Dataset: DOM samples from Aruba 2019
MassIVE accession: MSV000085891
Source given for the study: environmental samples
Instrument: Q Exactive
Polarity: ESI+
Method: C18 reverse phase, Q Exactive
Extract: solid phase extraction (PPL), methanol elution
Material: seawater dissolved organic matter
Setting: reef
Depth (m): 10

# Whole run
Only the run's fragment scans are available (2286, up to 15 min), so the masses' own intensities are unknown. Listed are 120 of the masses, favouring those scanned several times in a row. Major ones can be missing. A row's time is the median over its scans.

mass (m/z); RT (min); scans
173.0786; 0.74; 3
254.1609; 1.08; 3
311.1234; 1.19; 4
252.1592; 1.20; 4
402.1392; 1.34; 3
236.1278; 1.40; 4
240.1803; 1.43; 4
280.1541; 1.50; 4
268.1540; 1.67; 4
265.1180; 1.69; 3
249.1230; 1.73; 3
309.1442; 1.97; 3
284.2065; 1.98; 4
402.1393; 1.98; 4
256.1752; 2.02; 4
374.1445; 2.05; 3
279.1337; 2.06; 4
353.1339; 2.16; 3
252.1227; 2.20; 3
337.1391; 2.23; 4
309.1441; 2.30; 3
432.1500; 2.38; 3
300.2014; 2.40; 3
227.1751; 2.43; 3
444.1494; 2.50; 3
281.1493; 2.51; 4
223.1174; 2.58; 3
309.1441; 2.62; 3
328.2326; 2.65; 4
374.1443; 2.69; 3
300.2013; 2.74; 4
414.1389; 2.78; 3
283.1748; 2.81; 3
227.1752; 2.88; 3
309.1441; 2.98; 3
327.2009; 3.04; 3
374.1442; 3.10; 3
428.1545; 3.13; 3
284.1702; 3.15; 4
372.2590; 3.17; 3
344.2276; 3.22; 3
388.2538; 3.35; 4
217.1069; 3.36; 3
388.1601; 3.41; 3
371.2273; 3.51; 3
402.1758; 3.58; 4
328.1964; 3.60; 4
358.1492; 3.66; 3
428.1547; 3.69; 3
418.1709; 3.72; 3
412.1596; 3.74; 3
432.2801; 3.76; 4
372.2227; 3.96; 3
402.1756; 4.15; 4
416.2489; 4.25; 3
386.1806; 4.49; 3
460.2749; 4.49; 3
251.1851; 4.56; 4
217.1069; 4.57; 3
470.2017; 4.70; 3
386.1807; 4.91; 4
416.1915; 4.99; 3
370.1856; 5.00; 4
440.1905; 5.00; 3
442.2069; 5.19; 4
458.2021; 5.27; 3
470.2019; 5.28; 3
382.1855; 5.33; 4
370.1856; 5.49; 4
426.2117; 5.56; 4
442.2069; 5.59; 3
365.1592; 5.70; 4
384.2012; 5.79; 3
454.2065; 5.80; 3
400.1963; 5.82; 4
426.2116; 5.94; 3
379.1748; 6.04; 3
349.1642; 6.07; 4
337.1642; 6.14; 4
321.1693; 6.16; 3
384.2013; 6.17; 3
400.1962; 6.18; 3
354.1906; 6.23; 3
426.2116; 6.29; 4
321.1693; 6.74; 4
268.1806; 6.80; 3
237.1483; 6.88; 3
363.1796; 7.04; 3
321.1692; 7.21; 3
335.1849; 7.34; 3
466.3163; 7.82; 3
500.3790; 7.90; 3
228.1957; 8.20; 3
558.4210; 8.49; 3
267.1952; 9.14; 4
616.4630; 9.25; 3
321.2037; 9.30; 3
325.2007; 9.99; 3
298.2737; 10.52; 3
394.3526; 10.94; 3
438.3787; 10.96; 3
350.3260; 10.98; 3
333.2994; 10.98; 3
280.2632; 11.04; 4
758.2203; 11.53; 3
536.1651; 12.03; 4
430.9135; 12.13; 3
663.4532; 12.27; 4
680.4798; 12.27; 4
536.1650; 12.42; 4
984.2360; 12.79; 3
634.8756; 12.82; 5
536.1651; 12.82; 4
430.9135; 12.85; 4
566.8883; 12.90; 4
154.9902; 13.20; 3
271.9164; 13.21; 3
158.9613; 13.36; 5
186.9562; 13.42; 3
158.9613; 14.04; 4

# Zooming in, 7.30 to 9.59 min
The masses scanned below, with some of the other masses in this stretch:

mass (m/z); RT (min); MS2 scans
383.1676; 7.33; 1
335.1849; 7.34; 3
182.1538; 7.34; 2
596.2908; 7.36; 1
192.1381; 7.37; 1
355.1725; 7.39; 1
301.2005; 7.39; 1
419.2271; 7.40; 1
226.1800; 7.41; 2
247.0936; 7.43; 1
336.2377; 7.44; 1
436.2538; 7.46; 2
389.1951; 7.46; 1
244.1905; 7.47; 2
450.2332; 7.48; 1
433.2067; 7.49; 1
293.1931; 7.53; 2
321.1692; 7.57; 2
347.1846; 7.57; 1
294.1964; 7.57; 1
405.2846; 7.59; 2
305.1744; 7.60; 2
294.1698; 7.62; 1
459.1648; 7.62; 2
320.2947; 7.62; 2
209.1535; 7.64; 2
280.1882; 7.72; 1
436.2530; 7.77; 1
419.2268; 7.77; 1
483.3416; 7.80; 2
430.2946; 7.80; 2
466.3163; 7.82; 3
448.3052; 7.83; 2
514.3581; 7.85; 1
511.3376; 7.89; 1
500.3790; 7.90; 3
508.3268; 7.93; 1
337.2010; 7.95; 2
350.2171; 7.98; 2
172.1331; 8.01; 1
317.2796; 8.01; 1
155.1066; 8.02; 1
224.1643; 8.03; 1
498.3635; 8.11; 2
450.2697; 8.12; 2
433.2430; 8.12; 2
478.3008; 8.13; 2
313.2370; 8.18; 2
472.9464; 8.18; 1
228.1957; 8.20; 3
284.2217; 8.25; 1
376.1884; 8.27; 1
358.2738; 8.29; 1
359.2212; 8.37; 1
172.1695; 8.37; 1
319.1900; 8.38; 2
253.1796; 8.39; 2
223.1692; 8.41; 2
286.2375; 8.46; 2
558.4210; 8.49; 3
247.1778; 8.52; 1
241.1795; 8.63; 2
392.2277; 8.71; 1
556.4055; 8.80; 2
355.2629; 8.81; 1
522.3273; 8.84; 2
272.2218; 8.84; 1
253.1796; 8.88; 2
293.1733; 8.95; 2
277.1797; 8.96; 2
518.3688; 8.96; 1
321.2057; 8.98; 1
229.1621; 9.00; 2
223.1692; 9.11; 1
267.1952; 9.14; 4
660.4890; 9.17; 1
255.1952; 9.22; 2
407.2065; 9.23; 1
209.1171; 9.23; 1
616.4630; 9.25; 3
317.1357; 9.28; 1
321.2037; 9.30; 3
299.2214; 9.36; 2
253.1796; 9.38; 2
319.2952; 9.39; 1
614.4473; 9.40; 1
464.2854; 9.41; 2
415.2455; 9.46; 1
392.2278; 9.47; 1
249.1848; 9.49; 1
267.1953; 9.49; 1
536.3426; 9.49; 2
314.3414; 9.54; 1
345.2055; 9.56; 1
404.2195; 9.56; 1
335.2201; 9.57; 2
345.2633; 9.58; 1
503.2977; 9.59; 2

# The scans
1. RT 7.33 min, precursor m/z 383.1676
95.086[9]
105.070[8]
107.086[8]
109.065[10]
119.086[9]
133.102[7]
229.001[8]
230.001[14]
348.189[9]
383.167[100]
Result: C17H28NaO8+; most likely C17H28O8 as [M+Na]+. No structure assigned. Confidence 0.87. Class: Carboxylic acids and derivatives. This ion alone may not settle the call.
Assigned peaks:
- 95.086 = C7H11+
- 105.070 = C8H9+
- 107.086 = C8H11+
- 109.065 = C7H9O+
- 119.086 = C9H11+
- 133.102 = C10H13+
- 383.167 = C17H28NaO8+ precursor

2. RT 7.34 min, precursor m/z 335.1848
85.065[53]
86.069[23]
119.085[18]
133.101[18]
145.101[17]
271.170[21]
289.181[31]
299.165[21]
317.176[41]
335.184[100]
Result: The ion is C19H27O5+. Confidence 1.00.
Assigned peaks:
- 85.065 = C5H9O+
- 119.085 = C9H11+
- 133.101 = C10H13+
- 145.101 = C11H13+
- 271.170 = C18H23O2+ (CH2O2 + H2O lost)
- 289.181 = C18H25O3+ (CH2O2 lost)
- 299.165 = C19H23O3+ (2 H2O lost)
- 317.176 = C19H25O4+ (H2O lost)
- 335.184 = C19H27O5+ precursor

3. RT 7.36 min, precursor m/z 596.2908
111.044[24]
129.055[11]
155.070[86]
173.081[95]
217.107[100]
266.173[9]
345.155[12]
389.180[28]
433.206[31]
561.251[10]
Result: C26H46NO14+; most likely C26H42O14 as [M+NH4]+. No structure assigned. Confidence 0.90. Class: Carboxylic acids and derivatives.
Ranked candidates for C26H42O14 [M+NH4]+:
- O=C(O)CCCCC(=O)OCCOCCOC(=O)CCCCC(=O)OCCOCCOC(=O)CCCCC(=O)O (in silico) (19%)
- something else (81%)
Assigned peaks:
- 111.044 = C6H7O2+
- 129.055 = C6H9O3+
- 155.070 = C8H11O3+
- 173.081 = C8H13O4+
- 217.107 = C10H17O5+
- 345.155 = C16H25O8+
- 389.180 = C18H29O9+

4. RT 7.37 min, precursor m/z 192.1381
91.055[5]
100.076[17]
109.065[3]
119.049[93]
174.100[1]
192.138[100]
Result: Likely DEET, CCN(CC)C(=O)c1cccc(C)c1 (C12H17NO, [M+H]+). Confidence 0.73. Class: Benzene and substituted derivatives.
Ranked candidates for C12H17NO [M+H]+:
- DEET, CCN(CC)C(=O)c1cccc(C)c1 (73%)
- something else (27%)
Assigned peaks:
- 91.055 = C7H7+ (*c1cccc(C)c1)
- 100.076 = C5H10NO+ (*C(=O)N(CC)CC)
- 119.049 = C8H7O+ (*C(=O)c1cccc(C)c1)
- 192.138 = C12H18NO+ precursor

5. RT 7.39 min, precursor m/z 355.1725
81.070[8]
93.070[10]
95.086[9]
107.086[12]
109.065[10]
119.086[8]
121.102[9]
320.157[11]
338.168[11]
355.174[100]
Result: Ion formula probably C16H28NaO7+. This spectrum alone may not be enough to confirm it. Confidence 0.59.
Assigned peaks:
- 81.070 = C6H9+
- 93.070 = C7H9+
- 95.086 = C7H11+
- 107.086 = C8H11+
- 109.065 = C7H9O+
- 119.086 = C9H11+
- 121.102 = C9H13+
- 355.174 = C16H28NaO7+ precursor

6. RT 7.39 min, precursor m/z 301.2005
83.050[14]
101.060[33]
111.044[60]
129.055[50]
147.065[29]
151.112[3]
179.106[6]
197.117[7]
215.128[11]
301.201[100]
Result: The ion is C16H29O5+. Confidence 0.98.
Assigned peaks:
- 83.050 = C5H7O+
- 101.060 = C5H9O2+
- 111.044 = C6H7O2+
- 129.055 = C6H9O3+
- 147.065 = C6H11O4+
- 151.112 = C10H15O+
- 197.117 = C11H17O3+
- 215.128 = C11H19O4+ (C5H10O lost)
- 301.201 = C16H29O5+ precursor

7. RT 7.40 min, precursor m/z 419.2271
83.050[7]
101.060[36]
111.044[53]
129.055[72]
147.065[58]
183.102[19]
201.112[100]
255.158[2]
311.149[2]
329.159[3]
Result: [M+H]+ of C20H34O9. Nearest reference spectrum (AA-BD)2 linear, O=C(O)CCCCC(=O)OCCCCOC(=O)CCCCC(=O)OCCCCO; the fit is partial, so an isomer is as likely.
Assigned peaks:
- 83.050 = C5H7O+
- 101.060 = C5H9O2+
- 111.044 = C6H7O2+
- 129.055 = C6H9O3+
- 147.065 = C6H11O4+
- 183.102 = C10H15O3+
- 201.112 = C10H17O4+
- 329.159 = C16H25O7+ (C4H10O2 lost)

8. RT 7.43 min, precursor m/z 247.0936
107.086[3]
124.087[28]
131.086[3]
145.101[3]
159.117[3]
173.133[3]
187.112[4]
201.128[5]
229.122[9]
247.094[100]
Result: C12H16NaO4+; most likely C12H16O4 as [M+Na]+. No structure assigned. Confidence 0.85.
Assigned peaks:
- 107.086 = C8H11+
- 131.086 = C10H11+
- 145.101 = C11H13+
- 247.094 = C12H16NaO4+ precursor

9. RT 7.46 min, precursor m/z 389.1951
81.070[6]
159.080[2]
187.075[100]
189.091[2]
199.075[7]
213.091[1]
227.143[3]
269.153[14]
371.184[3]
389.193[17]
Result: C22H29O6+; most likely C22H28O6 as [M+H]+. No structure assigned. Confidence 0.82.
Assigned peaks:
- 81.070 = C6H9+
- 187.075 = C12H11O2+
- 199.075 = C13H11O2+
- 269.153 = C18H21O2+
- 389.193 = C22H29O6+ precursor

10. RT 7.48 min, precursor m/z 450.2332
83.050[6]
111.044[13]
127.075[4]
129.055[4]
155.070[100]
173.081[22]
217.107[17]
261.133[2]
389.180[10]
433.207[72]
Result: Likely 1,4,7,14,17,20-hexaoxacyclohexacosane-8,13,21,26-tetrone, O=C1CCCCC(=O)OCCOCCOC(=O)CCCCC(=O)OCCOCCO1 (C20H32O10, [M+NH4]+). Confidence 0.73.
Ranked candidates for C20H32O10 [M+NH4]+:
- 1,4,7,14,17,20-hexaoxacyclohexacosane-8,13,21,26-tetrone, O=C1CCCCC(=O)OCCOCCOC(=O)CCCCC(=O)OCCOCCO1 (73%)
- something else (27%)
Assigned peaks:
- 83.050 = C5H7O+
- 111.044 = C6H7O2+
- 127.075 = C7H11O2+
- 155.070 = C8H11O3+
- 173.081 = C8H13O4+
- 217.107 = C10H17O5+
- 389.180 = C18H29O9+ (C2H7NO lost)
- 433.207 = C20H33O10+ (NH3 lost)

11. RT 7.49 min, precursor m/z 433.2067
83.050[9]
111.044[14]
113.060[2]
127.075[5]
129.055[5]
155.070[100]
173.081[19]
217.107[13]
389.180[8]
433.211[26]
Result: Elutes with scan 10, and the two masses fit one molecule, C20H32O10, as [M+NH4]+ there and [M+H]+ here. Tentatively 1,4,7,14,17,20-hexaoxacyclohexacosane-8,13,21,26-tetrone, O=C1CCCCC(=O)OCCOCCOC(=O)CCCCC(=O)OCCOCCO1 (C20H32O10, [M+H]+). Confidence 0.66.
Ranked candidates for C20H32O10 [M+H]+:
- 1,4,7,14,17,20-hexaoxacyclohexacosane-8,13,21,26-tetrone, O=C1CCCCC(=O)OCCOCCOC(=O)CCCCC(=O)OCCOCCO1 (66%)
- something else (34%)
Assigned peaks:
- 83.050 = C5H7O+
- 111.044 = C6H7O2+
- 127.075 = C7H11O2+
- 129.055 = C6H9O3+
- 155.070 = C8H11O3+
- 173.081 = C8H13O4+
- 217.107 = C10H17O5+
- 389.180 = C18H29O9+ (C2H4O lost)
- 433.211 = C20H33O10+ precursor

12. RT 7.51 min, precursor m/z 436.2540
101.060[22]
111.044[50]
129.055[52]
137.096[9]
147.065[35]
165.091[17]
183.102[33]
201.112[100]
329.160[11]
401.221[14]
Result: Elutes with scan 7, and the two masses fit one molecule, C20H34O9, as [M+H]+ there and [M+NH4]+ here. Likely (AA-BD)2 linear, O=C(O)CCCCC(=O)OCCCCOC(=O)CCCCC(=O)OCCCCO (C20H34O9, [M+NH4]+). Confidence 0.79.
Ranked candidates for C20H34O9 [M+NH4]+:
- (AA-BD)2 linear, O=C(O)CCCCC(=O)OCCCCOC(=O)CCCCC(=O)OCCCCO (79%)
- something else (21%)
Assigned peaks:
- 101.060 = C5H9O2+ (*CCCCC(=O)O)
- 111.044 = C6H7O2+
- 129.055 = C6H9O3+
- 137.096 = C9H13O+
- 147.065 = C6H11O4+ (*OC(=O)CCCCC(=O)O)
- 165.091 = C10H13O2+
- 183.102 = C10H15O3+
- 201.112 = C10H17O4+

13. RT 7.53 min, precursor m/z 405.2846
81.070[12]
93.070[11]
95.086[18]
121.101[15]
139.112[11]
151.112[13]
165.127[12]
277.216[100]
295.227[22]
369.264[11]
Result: Tentatively the lipid MG 18:1;O3 (C21H40O7, [M+H]+). Confidence 0.54.
Assigned peaks:
- 81.070 = C6H9+
- 93.070 = C7H9+
- 95.086 = C7H11+
- 121.101 = C9H13+
- 139.112 = C9H15O+
- 151.112 = C10H15O+
- 165.127 = C11H17O+
- 277.216 = C18H29O2+
- 295.227 = C18H31O3+
- 369.264 = C21H37O5+ (2 H2O lost)

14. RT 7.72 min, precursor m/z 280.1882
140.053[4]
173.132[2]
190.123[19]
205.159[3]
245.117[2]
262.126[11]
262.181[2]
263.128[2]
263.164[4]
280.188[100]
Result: The ion is C14H27NNaO3+. This ion alone may not settle the call.

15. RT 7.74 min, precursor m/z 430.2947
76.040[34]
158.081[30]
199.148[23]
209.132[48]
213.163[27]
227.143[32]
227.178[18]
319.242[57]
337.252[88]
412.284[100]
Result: The ion is C26H40NO4+. Confidence 1.00.
Assigned peaks:
- 76.040 = C2H6NO2+
- 158.081 = C7H12NO3+
- 199.148 = C15H19+
- 209.132 = C16H17+
- 213.163 = C16H21+
- 227.143 = C16H19O+

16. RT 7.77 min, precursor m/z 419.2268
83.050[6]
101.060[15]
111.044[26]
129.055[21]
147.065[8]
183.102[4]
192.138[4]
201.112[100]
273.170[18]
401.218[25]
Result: Likely (AA-BD)2 linear, O=C(O)CCCCC(=O)OCCCCOC(=O)CCCCC(=O)OCCCCO or a close isomer (C20H34O9, [M+H]+). Confidence 0.73.
Ranked candidates for C20H34O9 [M+H]+:
- (AA-BD)2 linear, O=C(O)CCCCC(=O)OCCCCOC(=O)CCCCC(=O)OCCCCO (18%)
- something else (82%)
Assigned peaks:
- 83.050 = C5H7O+
- 101.060 = C5H9O2+
- 111.044 = C6H7O2+
- 129.055 = C6H9O3+
- 147.065 = C6H11O4+
- 183.102 = C10H15O3+
- 201.112 = C10H17O4+
- 273.170 = C14H25O5+
- 401.218 = C20H33O8+ (H2O lost)

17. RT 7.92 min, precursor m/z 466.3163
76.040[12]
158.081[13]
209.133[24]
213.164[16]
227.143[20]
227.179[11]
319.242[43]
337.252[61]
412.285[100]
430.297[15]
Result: Level 2: glycocholic acid | C26H43NO6 | [M+H]+ | CC(CCC(=O)NCC(=O)O)C1CCC2C3C(O)CC4CC(O)CCC4(C)C3CC(O)C12C. (Lipids and lipid-like molecules > Steroids and steroid derivatives).
Assigned peaks:
- 76.040 = C2H6NO2+
- 158.081 = C7H12NO3+ (*C(C)CCC(=O)NCC(=O)O)
- 209.133 = C16H17+
- 213.164 = C16H21+
- 227.143 = C16H19O+
- 227.179 = C17H23+
- 319.242 = C24H31+
- 337.252 = C24H33O+
- 412.285 = C26H38NO3+ (3 H2O lost)
- 430.297 = C26H40NO4+ (2 H2O lost)

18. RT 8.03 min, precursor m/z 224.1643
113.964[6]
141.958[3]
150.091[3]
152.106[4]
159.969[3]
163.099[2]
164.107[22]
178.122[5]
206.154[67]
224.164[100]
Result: C13H22NO2+; most likely C13H21NO2 as [M+H]+. No structure assigned. Confidence 0.86.
Assigned peaks:
- 152.106 = C9H14NO+ (C4H8O lost)
- 164.107 = C10H14NO+ (C3H8O lost)
- 206.154 = C13H20NO+ (H2O lost)
- 224.164 = C13H22NO2+ precursor

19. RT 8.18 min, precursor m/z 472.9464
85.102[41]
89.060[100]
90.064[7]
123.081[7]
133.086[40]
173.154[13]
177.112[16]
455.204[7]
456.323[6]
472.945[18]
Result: Low-mass fragments fit 173.154 C10H21O2+, 133.086 C6H13O3+, 123.081 C8H11O+, 89.060 C4H9O2+, 85.102 C6H13+. Often a marker: 133.086 (polyethylene glycol unit), 89.060 (polyethylene glycol unit); isomers are possible. No confident formula. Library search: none.

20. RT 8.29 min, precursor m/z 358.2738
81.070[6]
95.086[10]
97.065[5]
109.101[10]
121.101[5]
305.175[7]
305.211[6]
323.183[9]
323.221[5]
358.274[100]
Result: Ion formula probably C23H36NO2+. A better scan would help confirm this. Confidence 0.89.
Assigned peaks:
- 81.070 = C6H9+
- 95.086 = C7H11+
- 97.065 = C6H9O+
- 109.101 = C8H13+
- 121.101 = C9H13+
- 358.274 = C23H36NO2+ precursor

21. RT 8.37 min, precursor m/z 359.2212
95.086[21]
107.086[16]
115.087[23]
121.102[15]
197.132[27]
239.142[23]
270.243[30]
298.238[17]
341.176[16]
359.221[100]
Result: The ion is C22H31O4+. Confidence 0.94.
Assigned peaks:
- 95.086 = C7H11+
- 107.086 = C8H11+
- 121.102 = C9H13+
- 197.132 = C15H17+
- 359.221 = C22H31O4+ precursor

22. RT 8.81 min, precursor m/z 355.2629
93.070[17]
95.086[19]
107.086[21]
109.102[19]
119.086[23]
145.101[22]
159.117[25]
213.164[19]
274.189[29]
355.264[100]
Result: The ion is C24H35O2+. Confidence 1.00. Class: Steroids and steroid derivatives.
Assigned peaks:
- 93.070 = C7H9+
- 95.086 = C7H11+
- 107.086 = C8H11+
- 109.102 = C8H13+
- 119.086 = C9H11+
- 145.101 = C11H13+
- 159.117 = C12H15+
- 213.164 = C16H21+
- 355.264 = C24H35O2+ precursor

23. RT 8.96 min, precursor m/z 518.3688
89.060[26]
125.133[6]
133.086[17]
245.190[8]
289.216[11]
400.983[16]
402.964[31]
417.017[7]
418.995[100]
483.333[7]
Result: Ion formula probably C27H52NO8+. This spectrum alone may not be enough to confirm it.

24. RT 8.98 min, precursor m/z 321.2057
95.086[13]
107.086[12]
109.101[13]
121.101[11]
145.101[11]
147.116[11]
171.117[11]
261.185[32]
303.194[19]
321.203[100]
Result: Losses from the precursor: C2H4O2 to 261.185. Low-mass fragments fit 171.117 C13H15+, 121.101 C9H13+, 109.101 C8H13+, 107.086 C8H11+, 95.086 C7H11+. No confident formula. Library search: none.

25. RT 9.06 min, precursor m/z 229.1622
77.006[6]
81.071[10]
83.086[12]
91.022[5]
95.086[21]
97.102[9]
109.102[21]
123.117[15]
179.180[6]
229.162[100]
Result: C13H25OS+; most likely C13H24OS as [M+H]+. No structure assigned. Confidence 0.88.
Assigned peaks:
- 77.006 = C2H5OS+
- 81.071 = C6H9+
- 83.086 = C6H11+
- 91.022 = C3H7OS+
- 95.086 = C7H11+
- 97.102 = C7H13+
- 109.102 = C8H13+
- 123.117 = C9H15+
- 179.180 = C13H23+ (H2OS lost)
- 229.162 = C13H25OS+ precursor

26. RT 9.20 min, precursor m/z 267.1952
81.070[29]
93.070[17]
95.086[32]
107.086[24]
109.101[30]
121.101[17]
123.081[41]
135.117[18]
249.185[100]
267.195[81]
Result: C16H27O3+; most likely C16H26O3 as [M+H]+. No structure assigned. Confidence 0.80.
Ranked candidates for C16H26O3 [M+H]+:
- 9-(5-propylfuran-2-yl)nonanoic acid, CCCc1ccc(CCCCCCCCC(=O)O)o1 (24%)
- 5-Butyl-2-furanoctanoic acid, CCCCc1ccc(CCCCCCCC(=O)O)o1 (13%)
- something else (63%)
Assigned peaks:
- 81.070 = C6H9+
- 93.070 = C7H9+
- 95.086 = C7H11+
- 107.086 = C8H11+
- 109.101 = C8H13+
- 121.101 = C9H13+
- 123.081 = C8H11O+
- 135.117 = C10H15+
- 249.185 = C16H25O2+ (H2O lost)
- 267.195 = C16H27O3+ precursor

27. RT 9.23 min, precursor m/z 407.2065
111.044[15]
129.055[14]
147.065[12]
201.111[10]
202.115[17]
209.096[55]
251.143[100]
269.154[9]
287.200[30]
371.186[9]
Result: Low-mass fragments fit 147.065 C6H11O4+, 129.055 C6H9O3+, 111.044 C6H7O2+. No confident formula. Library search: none.

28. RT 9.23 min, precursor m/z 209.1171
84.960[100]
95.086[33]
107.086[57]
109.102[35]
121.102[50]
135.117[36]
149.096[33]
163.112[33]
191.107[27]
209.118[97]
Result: The ion is C12H17O3+. May be an in-source fragment. Confidence 0.99.
Assigned peaks:
- 95.086 = C7H11+
- 107.086 = C8H11+
- 109.102 = C8H13+
- 121.102 = C9H13+ (C3H4O3 lost)
- 135.117 = C10H15+ (C2H2O3 lost)
- 149.096 = C10H13O+ (C2H4O2 lost)
- 163.112 = C11H15O+ (CH2O2 lost)
- 191.107 = C12H15O2+ (H2O lost)
- 209.118 = C12H17O3+ precursor

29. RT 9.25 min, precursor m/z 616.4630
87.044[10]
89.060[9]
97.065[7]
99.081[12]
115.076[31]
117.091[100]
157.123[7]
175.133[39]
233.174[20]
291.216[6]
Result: PPG (10), CC(O)COC(C)COC(C)COC(C)COC(C)COC(C)COC(C)COC(C)COC(C)COC(C)CO or a close isomer (C30H62O11, [M+NH4]+). Confidence 0.94.
Ranked candidates for C30H62O11 [M+NH4]+:
- PPG (10), CC(O)COC(C)COC(C)COC(C)COC(C)COC(C)COC(C)COC(C)COC(C)COC(C)CO (48%)
- CC(O)COC(C)COC(C)COC(C)COC(C)COCC(C)OCC(C)OCC(C)OCC(C)OCC(C)O (10%)
- something else (42%)
Assigned peaks:
- 87.044 = C4H7O2+
- 89.060 = C4H9O2+
- 97.065 = C6H9O+
- 99.081 = C6H11O+
- 115.076 = C6H11O2+
- 117.091 = C6H13O2+
- 157.123 = C9H17O2+
- 175.133 = C9H19O3+
- 233.174 = C12H25O4+
- 291.216 = C15H31O5+

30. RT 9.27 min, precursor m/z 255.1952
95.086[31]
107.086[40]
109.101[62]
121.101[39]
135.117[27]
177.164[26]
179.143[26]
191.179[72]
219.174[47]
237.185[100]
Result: The ion is C15H27O3+. Confidence 1.00.
Assigned peaks:
- 95.086 = C7H11+
- 107.086 = C8H11+
- 109.101 = C8H13+
- 121.101 = C9H13+
- 135.117 = C10H15+
- 177.164 = C13H21+ (C2H6O3 lost)
- 179.143 = C12H19O+ (C3H8O2 lost)
- 191.179 = C14H23+ (CH2O2 + H2O lost)
- 219.174 = C15H23O+ (2 H2O lost)
- 237.185 = C15H25O2+ (H2O lost)

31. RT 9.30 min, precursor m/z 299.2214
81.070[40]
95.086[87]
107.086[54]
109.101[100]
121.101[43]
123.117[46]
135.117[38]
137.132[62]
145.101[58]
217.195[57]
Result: C17H31O4+; most likely C17H30O4 as [M+H]+. No structure assigned. Confidence 0.85.
Assigned peaks:
- 81.070 = C6H9+
- 95.086 = C7H11+
- 107.086 = C8H11+
- 109.101 = C8H13+
- 121.101 = C9H13+
- 123.117 = C9H15+
- 135.117 = C10H15+
- 137.132 = C10H17+
- 145.101 = C11H13+
- 217.195 = C16H25+

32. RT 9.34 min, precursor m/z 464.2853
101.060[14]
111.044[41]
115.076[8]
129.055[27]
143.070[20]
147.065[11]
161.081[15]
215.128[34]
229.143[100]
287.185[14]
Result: C22H42NO9+; most likely C22H38O9 as [M+NH4]+. No structure assigned. Confidence 0.98.
Assigned peaks:
- 101.060 = C5H9O2+
- 111.044 = C6H7O2+
- 115.076 = C6H11O2+
- 129.055 = C6H9O3+
- 143.070 = C7H11O3+
- 147.065 = C6H11O4+
- 161.081 = C7H13O4+
- 215.128 = C11H19O4+
- 229.143 = C12H21O4+
- 287.185 = C15H27O5+

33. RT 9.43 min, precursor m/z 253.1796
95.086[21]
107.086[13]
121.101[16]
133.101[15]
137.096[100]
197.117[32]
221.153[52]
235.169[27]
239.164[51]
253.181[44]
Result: The ion is C15H25O3+. Confidence 1.00.
Assigned peaks:
- 95.086 = C7H11+
- 107.086 = C8H11+
- 121.101 = C9H13+
- 133.101 = C10H13+
- 137.096 = C9H13O+
- 197.117 = C11H17O3+ (C4H8 lost)
- 221.153 = C14H21O2+ (CH4O lost)
- 235.169 = C15H23O2+ (H2O lost)
- 239.164 = C14H23O3+ (CH2 lost)
- 253.181 = C15H25O3+ precursor

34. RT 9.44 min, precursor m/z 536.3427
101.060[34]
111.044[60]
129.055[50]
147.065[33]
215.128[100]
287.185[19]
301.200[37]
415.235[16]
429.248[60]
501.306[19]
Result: C26H50NO10+; most likely C26H46O10 as [M+NH4]+. No structure assigned. Confidence 0.96.
Assigned peaks:
- 101.060 = C5H9O2+
- 111.044 = C6H7O2+
- 129.055 = C6H9O3+
- 147.065 = C6H11O4+
- 215.128 = C11H19O4+
- 287.185 = C15H27O5+
- 501.306 = C26H45O9+ (H2O + NH3 lost)

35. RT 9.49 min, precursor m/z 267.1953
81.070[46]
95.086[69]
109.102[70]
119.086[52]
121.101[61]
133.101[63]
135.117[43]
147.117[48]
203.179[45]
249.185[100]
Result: The ion is C16H27O3+. Confidence 0.97.
Assigned peaks:
- 81.070 = C6H9+
- 95.086 = C7H11+
- 109.102 = C8H13+
- 119.086 = C9H11+
- 121.101 = C9H13+
- 133.101 = C10H13+
- 135.117 = C10H15+
- 147.117 = C11H15+
- 203.179 = C15H23+ (CH2O2 + H2O lost)
- 249.185 = C16H25O2+ (H2O lost)

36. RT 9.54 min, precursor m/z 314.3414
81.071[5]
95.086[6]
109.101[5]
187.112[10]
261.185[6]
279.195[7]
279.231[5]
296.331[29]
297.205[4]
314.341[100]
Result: Ion formula probably C20H44NO+. Confidence 0.84.
Assigned peaks:
- 81.071 = C6H9+
- 95.086 = C7H11+
- 109.101 = C8H13+
- 296.331 = C20H42N+ (H2O lost)
- 314.341 = C20H44NO+ precursor

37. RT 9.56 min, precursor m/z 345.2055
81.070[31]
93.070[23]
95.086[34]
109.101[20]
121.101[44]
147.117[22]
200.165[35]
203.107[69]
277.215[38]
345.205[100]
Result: The ion is C21H29O4+. A better scan would help confirm this. Confidence 0.92.
Assigned peaks:
- 81.070 = C6H9+
- 93.070 = C7H9+
- 95.086 = C7H11+
- 109.101 = C8H13+
- 121.101 = C9H13+
- 147.117 = C11H15+
- 203.107 = C13H15O2+
- 345.205 = C21H29O4+ precursor

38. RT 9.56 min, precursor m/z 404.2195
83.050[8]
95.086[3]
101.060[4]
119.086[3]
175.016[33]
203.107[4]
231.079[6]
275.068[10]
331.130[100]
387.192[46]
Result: Likely metal adduct ion. Confidence 0.57.

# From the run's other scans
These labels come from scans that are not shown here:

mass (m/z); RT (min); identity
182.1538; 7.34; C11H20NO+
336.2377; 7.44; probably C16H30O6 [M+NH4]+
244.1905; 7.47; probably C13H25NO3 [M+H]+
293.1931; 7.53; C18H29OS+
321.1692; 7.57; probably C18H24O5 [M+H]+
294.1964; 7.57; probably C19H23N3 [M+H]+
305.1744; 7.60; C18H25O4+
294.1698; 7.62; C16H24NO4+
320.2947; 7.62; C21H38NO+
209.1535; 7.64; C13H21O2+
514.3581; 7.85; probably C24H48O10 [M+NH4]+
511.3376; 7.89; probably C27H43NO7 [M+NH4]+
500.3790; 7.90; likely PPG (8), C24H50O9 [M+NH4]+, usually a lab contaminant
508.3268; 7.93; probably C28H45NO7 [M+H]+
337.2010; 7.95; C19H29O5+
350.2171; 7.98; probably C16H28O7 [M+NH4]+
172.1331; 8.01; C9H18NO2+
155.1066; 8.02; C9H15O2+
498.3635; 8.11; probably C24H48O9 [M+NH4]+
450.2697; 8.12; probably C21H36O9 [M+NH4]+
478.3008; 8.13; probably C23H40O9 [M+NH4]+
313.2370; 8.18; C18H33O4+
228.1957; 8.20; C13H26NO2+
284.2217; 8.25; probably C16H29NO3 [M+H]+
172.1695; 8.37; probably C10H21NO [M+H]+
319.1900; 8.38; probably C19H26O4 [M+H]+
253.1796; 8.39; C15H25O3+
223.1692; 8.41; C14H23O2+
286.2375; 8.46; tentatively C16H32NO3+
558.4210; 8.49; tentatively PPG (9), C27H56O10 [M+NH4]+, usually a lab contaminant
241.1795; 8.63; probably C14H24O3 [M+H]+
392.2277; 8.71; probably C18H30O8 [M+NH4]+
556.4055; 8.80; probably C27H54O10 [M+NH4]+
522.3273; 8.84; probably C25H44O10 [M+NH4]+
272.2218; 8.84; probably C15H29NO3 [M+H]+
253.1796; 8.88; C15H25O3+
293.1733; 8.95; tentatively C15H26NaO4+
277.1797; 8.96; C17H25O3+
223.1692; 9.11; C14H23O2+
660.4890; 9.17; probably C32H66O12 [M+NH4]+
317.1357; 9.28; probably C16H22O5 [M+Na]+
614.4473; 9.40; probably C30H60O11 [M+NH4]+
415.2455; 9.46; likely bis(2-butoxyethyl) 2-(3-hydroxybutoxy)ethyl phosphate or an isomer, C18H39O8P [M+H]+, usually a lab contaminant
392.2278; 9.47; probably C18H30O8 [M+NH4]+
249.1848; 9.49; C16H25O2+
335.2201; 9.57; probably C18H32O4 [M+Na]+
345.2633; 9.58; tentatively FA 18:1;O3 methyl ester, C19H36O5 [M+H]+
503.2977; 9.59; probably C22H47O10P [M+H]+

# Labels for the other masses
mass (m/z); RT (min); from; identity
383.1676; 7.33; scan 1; probably C17H28O8 [M+Na]+
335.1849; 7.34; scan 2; C19H27O5+
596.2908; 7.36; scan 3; probably C26H42O14 [M+NH4]+
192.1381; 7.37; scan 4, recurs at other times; likely DEET, C12H17NO [M+H]+ (perhaps background, or a peak's tail)
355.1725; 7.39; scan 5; tentatively C16H28NaO7+
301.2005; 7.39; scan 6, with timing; probably [M+H-H2O]+ of the molecule that gives 336.2377 (C16H30O6)
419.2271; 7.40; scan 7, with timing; probably [M+H]+ of the molecule that gives 436.2538 (likely (AA-BD)2 linear), usually a lab contaminant
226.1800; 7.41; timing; probably [M+H-H2O]+ of the molecule that gives 244.1905 (C13H25NO3)
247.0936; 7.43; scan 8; probably C12H16O4 [M+Na]+
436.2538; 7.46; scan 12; likely (AA-BD)2 linear, C20H34O9 [M+NH4]+, usually a lab contaminant
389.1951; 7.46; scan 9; probably C22H28O6 [M+H]+
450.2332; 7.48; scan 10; likely 1,4,7,14,17,20-hexaoxacyclohexacosane-8,13,21,26-tetrone, C20H32O10 [M+NH4]+, usually a lab contaminant
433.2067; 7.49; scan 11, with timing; probably [M+H]+ of the molecule that gives 450.2332 (C20H32O10), usually a lab contaminant
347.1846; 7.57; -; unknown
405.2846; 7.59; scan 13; tentatively MG 18:1;O3, C21H40O7 [M+H]+
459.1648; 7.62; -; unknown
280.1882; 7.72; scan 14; probably C14H27NNaO3+
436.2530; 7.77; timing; probably [M+NH4]+ of the molecule that gives 419.2268 (likely (AA-BD)2 linear or an isomer), usually a lab contaminant
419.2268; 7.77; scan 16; likely (AA-BD)2 linear or an isomer, C20H34O9 [M+H]+, usually a lab contaminant
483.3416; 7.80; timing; probably [M+NH4]+ of the molecule that gives 466.3163 (putatively glycocholic acid)
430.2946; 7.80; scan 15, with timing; probably [M+H-2H2O]+ of the molecule that gives 466.3163 (putatively glycocholic acid)
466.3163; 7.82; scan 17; putatively glycocholic acid, C26H43NO6 [M+H]+
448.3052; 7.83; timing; probably [M+H-H2O]+ of the molecule that gives 466.3163 (putatively glycocholic acid)
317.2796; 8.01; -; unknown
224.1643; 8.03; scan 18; probably C13H21NO2 [M+H]+
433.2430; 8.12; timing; probably [M+H]+ of the molecule that gives 450.2697 (C21H36O9)
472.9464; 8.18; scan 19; unknown
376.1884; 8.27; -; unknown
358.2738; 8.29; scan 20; tentatively C23H36NO2+
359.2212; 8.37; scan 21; C22H31O4+
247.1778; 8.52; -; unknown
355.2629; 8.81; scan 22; C24H35O2+
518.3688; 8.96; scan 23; tentatively C27H52NO8+
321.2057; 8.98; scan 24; unknown
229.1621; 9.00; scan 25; probably C13H24OS [M+H]+
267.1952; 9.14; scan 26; probably C16H26O3 [M+H]+
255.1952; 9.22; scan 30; C15H27O3+
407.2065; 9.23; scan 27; unknown
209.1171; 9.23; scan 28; C12H17O3+
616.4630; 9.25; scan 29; PPG (10) or an isomer, C30H62O11 [M+NH4]+, usually a lab contaminant
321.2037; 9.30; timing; probably [M+Na]+ of the molecule that gives 299.2214 (C17H30O4)
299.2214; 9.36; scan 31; probably C17H30O4 [M+H]+
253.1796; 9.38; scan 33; C15H25O3+
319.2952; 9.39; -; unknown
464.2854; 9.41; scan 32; probably C22H38O9 [M+NH4]+
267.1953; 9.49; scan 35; C16H27O3+
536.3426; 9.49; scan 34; probably C26H46O10 [M+NH4]+
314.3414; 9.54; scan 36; tentatively C20H44NO+
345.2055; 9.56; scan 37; probably C21H29O4+
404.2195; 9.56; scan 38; probably a metal adduct ion

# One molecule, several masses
- At 7.44 min, 2 masses probably come from one molecule, C16H30O6: 336.2377 [M+NH4]+ and 301.2005 [M+H-H2O]+.
- At 7.46 min, 2 masses probably come from one molecule, likely (AA-BD)2 linear (C20H34O9), usually a lab contaminant: 436.2538 [M+NH4]+ and 419.2271 [M+H]+.
- At 7.47 min, 2 masses probably come from one molecule, C13H25NO3: 244.1905 [M+H]+ and 226.1800 [M+H-H2O]+.
- At 7.48 min, 2 masses probably come from one molecule, likely 1,4,7,14,17,20-hexaoxacyclohexacosane-8,13,21,26-tetrone (C20H32O10), usually a lab contaminant: 450.2332 [M+NH4]+ and 433.2067 [M+H]+.
- At 7.77 min, 2 masses probably come from one molecule, likely (AA-BD)2 linear or an isomer (C20H34O9), usually a lab contaminant: 419.2268 [M+H]+ and 436.2530 [M+NH4]+.
- At 7.82 min, 4 masses probably come from one molecule, putatively glycocholic acid (C26H43NO6): 466.3163 [M+H]+, 483.3416 [M+NH4]+, 448.3052 [M+H-H2O]+ and 430.2946 [M+H-2H2O]+.
- At 8.12 min, 2 masses probably come from one molecule, C21H36O9: 450.2697 [M+NH4]+ and 433.2430 [M+H]+.
- At 9.36 min, 2 masses probably come from one molecule, C17H30O4: 299.2214 [M+H]+ and 321.2037 [M+Na]+.